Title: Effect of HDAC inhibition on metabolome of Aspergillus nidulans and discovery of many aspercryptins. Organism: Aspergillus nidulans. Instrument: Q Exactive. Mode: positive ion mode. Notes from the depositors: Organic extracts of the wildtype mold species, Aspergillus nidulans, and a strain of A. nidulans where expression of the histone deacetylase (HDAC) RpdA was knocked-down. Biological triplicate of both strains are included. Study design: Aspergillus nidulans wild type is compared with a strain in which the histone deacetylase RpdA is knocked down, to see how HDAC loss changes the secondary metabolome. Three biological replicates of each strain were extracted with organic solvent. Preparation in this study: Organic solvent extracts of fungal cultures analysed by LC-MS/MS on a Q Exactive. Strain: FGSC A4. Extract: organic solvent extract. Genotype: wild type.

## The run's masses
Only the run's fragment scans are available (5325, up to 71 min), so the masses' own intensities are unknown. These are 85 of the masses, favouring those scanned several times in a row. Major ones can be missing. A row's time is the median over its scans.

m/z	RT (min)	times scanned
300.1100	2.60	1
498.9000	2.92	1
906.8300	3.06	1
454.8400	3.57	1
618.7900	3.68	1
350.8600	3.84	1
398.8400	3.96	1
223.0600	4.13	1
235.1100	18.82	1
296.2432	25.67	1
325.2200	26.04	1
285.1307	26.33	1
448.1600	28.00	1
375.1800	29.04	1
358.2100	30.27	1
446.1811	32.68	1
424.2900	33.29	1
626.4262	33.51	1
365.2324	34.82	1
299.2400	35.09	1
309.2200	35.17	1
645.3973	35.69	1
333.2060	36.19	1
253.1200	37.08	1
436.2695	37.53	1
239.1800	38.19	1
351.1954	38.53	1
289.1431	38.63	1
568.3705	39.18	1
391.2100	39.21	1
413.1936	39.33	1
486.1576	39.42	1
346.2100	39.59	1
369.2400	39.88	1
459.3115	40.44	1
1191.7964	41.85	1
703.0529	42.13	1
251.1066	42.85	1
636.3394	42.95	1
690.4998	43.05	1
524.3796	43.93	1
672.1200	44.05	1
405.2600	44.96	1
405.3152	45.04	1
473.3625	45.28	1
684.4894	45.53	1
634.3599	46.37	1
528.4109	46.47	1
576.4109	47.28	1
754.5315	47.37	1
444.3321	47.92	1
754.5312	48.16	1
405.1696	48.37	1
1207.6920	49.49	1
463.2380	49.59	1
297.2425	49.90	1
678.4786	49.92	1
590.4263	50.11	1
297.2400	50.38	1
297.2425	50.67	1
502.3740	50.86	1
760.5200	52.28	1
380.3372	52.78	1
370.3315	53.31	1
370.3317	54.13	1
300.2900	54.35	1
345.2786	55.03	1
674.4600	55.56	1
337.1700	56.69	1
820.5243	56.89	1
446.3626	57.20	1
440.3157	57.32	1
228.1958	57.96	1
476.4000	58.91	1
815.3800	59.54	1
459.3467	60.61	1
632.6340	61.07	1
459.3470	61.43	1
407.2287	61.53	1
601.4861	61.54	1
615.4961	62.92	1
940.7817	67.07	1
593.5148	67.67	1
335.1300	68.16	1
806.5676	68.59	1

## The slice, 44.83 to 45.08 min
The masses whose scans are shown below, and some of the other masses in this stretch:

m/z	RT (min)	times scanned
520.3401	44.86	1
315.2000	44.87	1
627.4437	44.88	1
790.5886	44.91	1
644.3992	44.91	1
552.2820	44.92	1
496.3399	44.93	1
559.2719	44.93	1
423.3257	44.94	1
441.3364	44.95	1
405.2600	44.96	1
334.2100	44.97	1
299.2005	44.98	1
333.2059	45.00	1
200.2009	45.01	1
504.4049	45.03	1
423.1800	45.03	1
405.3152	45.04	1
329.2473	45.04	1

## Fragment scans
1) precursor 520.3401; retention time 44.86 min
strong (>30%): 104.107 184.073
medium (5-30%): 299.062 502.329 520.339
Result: Peaks explained: 184.073 C5H15NO4P+, 104.107 C5H14NO+. LPC 18:2, C26H50NO7P, [M+H]+; lysophosphatidylcholine by its class-specific fragments. Double-bond position and branching are not determined.

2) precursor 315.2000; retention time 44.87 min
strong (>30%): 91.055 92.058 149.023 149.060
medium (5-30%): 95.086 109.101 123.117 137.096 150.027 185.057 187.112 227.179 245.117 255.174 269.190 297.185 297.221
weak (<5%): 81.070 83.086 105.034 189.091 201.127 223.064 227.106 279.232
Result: By mass alone: 137.096 C9H13O+, 123.117 C9H15+, 109.101 C8H13+, 95.086 C7H11+, 91.055 C7H7+. Possible markers: 91.055 (benzyl or tropylium).

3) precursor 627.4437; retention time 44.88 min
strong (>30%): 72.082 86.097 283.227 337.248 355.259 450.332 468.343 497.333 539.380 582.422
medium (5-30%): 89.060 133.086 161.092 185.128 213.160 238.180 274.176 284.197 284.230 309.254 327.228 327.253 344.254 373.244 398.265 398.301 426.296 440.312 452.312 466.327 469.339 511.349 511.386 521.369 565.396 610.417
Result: Peaks explained: 610.417 C31H56N5O7+, 582.422 C30H56N5O6+, 539.380 C28H51N4O6+, 497.333 C25H45N4O6+, 86.097 C5H12N+, 72.082 C4H10N+. Likely formula C31H55N5O7 ([M+NH4]+, ion C31H59N6O7+). Likely class: Peptidomimetics.

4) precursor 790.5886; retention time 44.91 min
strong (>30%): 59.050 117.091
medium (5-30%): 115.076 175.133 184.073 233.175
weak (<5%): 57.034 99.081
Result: Fragment formulas: 175.133 C9H19O3+, 117.091 C6H13O2+, 59.050 C3H7O+. Likely CC(O)COC(C)COC(C)COC(C)COC(C)COC(C)COC(C)COC(C)COC(C)COC(C)COC(C)COC(C)COC(C)CO (C39H80O14, [M+NH4]+).
Possible structures for C39H80O14 [M+NH4]+ (probability): 0.77 CC(O)COC(C)COC(C)COC(C)COC(C)COC(C)COC(C)COC(C)COC(C)COC(C)COC(C)COC(C)COC(C)CO | 0.23 none of these

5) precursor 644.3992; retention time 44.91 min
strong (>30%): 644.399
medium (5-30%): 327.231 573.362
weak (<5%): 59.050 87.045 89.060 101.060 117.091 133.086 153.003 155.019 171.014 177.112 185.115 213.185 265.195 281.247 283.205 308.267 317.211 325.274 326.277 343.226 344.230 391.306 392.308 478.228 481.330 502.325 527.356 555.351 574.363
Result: By mass alone: 133.086 C6H13O3+, 117.091 C6H13O2+, 101.060 C5H9O2+, 89.060 C4H9O2+, 87.045 C4H7O2+. Possible markers: 133.086 (polyethylene glycol unit), 89.060 (polyethylene glycol unit).

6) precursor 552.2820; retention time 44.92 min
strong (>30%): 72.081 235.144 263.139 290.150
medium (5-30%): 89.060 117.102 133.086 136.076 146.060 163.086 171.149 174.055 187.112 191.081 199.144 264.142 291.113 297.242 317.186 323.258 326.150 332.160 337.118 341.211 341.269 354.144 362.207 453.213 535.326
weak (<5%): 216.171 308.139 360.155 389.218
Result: Assigned product ions: 199.144 C10H19N2O2+, 174.055 C10H8NO2+, 171.149 C9H19N2O+, 146.060 C9H8NO+, 136.076 C8H10NO+, 72.081 C4H10N+. Likely formula C29H37N5O6 ([M+H]+, ion C29H38N5O6+).

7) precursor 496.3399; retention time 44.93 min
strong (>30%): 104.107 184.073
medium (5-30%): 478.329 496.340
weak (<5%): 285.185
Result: Assigned ions: 478.329 C24H49NO6P+, 184.073 C5H15NO4P+, 104.107 C5H14NO+. Lipid: LPC 16:0 (C24H50NO7P, [M+H]+). The spectrum gives chain length, not branching or attachment site.

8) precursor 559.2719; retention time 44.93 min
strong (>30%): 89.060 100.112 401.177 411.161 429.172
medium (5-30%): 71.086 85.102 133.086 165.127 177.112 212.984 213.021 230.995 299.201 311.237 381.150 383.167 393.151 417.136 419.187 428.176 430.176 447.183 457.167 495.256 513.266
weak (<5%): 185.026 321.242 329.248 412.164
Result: By mass alone: 133.086 C6H13O3+, 100.112 C6H14N+, 89.060 C4H9O2+, 85.102 C6H13+, 71.086 C5H11+. Possible markers: 133.086 (polyethylene glycol unit), 89.060 (polyethylene glycol unit).

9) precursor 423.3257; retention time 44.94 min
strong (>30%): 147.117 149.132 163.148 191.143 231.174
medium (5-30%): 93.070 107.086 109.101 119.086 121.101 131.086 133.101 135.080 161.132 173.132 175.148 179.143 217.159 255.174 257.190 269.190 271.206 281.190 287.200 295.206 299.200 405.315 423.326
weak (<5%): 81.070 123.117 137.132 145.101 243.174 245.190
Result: Peaks explained: 231.174 C16H23O+, 191.143 C13H19O+, 149.132 C11H17+, 147.117 C11H15+. Composition C29H43O2+; not identified further.

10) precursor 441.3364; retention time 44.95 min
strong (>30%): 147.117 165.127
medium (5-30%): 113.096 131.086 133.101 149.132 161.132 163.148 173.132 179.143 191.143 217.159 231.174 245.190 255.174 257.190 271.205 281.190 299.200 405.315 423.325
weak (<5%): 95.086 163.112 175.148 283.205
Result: Peaks explained: 191.143 C13H19O+, 165.127 C11H17O+, 161.132 C12H17+, 147.117 C11H15+. Composition C29H45O3+; not identified further.

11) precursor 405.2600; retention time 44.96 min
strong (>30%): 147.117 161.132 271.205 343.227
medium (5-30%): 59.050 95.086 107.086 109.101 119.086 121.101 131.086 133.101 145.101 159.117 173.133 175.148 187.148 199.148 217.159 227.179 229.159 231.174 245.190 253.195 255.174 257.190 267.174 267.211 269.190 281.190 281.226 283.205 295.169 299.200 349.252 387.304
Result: By mass alone: 173.133 C13H17+, 161.132 C12H17+, 147.117 C11H15+, 145.101 C11H13+, 121.101 C9H13+.

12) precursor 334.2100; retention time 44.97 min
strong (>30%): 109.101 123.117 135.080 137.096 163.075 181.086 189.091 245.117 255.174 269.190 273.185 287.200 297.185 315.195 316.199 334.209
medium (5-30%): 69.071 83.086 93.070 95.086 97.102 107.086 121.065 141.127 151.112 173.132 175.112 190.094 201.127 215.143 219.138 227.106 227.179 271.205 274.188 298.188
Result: Composition C20H29O4+; not identified further. What was isolated is the M+1 isotope of that ion.

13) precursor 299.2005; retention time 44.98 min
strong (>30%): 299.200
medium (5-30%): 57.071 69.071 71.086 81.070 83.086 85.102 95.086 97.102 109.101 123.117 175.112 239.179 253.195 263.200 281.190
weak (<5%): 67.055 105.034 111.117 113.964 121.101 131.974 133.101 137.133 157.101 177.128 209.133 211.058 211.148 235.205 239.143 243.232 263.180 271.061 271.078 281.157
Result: Composition C20H27O2+; not identified further.

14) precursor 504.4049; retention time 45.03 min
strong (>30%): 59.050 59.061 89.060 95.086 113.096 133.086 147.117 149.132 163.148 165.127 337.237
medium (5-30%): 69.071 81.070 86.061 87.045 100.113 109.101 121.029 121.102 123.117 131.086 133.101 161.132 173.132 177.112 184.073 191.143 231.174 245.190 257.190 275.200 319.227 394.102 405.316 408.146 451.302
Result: Fragments: 337.237 C20H33O4+, 165.127 C11H17O+, 147.117 C11H15+, 95.086 C7H11+. Best ion formula, uncertain: C31H54NO4+.

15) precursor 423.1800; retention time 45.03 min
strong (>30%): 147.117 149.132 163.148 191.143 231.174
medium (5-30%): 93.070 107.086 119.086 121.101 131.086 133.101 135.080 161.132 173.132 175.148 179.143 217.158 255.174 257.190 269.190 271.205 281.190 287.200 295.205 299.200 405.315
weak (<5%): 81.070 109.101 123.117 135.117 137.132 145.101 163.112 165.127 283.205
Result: By mass alone: 173.132 C13H17+, 163.148 C12H19+, 161.132 C12H17+, 149.132 C11H17+, 147.117 C11H15+.

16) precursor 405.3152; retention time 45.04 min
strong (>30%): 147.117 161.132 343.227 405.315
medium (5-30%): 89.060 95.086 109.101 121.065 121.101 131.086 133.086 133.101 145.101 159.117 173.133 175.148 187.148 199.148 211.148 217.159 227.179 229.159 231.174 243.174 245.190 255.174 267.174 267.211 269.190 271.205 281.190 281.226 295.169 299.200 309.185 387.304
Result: Peaks explained: 161.132 C12H17+, 147.117 C11H15+. Best ion formula, uncertain: C29H41O+.

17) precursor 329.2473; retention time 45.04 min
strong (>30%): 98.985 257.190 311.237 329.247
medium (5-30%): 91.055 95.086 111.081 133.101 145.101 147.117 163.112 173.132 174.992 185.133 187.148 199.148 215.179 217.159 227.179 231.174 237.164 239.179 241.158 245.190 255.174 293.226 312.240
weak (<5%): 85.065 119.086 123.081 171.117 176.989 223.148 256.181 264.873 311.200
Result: Fragments: 257.190 C18H25O+, 255.174 C18H23O+, 239.179 C18H23+, 187.148 C14H19+, 173.132 C13H17+, 133.101 C10H13+. Composition C22H33O2+; not identified further.

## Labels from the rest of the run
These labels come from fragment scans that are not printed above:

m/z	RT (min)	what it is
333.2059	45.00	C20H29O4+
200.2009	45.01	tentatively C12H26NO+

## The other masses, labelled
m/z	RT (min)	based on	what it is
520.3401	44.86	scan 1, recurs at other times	LPC 18:2, C26H50NO7P [M+H]+ (perhaps background, or a peak's tail)
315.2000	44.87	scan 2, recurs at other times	unassigned (perhaps background, or a peak's tail)
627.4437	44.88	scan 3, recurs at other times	probably C31H55N5O7 [M+NH4]+ (perhaps background, or a peak's tail)
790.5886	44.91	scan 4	likely CC(O)COC(C)COC(C)COC(C)COC(C)COC(C)COC(C)COC(C)COC(C)COC(C)COC(C)COC(C)COC(C)CO, C39H80O14 [M+NH4]+, usually a lab contaminant
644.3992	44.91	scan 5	unassigned
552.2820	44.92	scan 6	probably C29H37N5O6 [M+H]+
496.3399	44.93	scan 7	LPC 16:0, C24H50NO7P [M+H]+
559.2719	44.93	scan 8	unassigned
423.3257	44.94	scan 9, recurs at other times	C29H43O2+ (perhaps background, or a peak's tail)
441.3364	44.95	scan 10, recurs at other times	C29H45O3+ (perhaps background, or a peak's tail)
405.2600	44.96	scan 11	unassigned
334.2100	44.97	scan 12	perhaps an isotope peak of C20H29O4+
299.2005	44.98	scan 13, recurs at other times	C20H27O2+ (perhaps background, or a peak's tail)
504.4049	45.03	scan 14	tentatively C31H54NO4+
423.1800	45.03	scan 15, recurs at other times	unassigned (perhaps background, or a peak's tail)
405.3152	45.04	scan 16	tentatively C29H41O+
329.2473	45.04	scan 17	probably C22H33O2+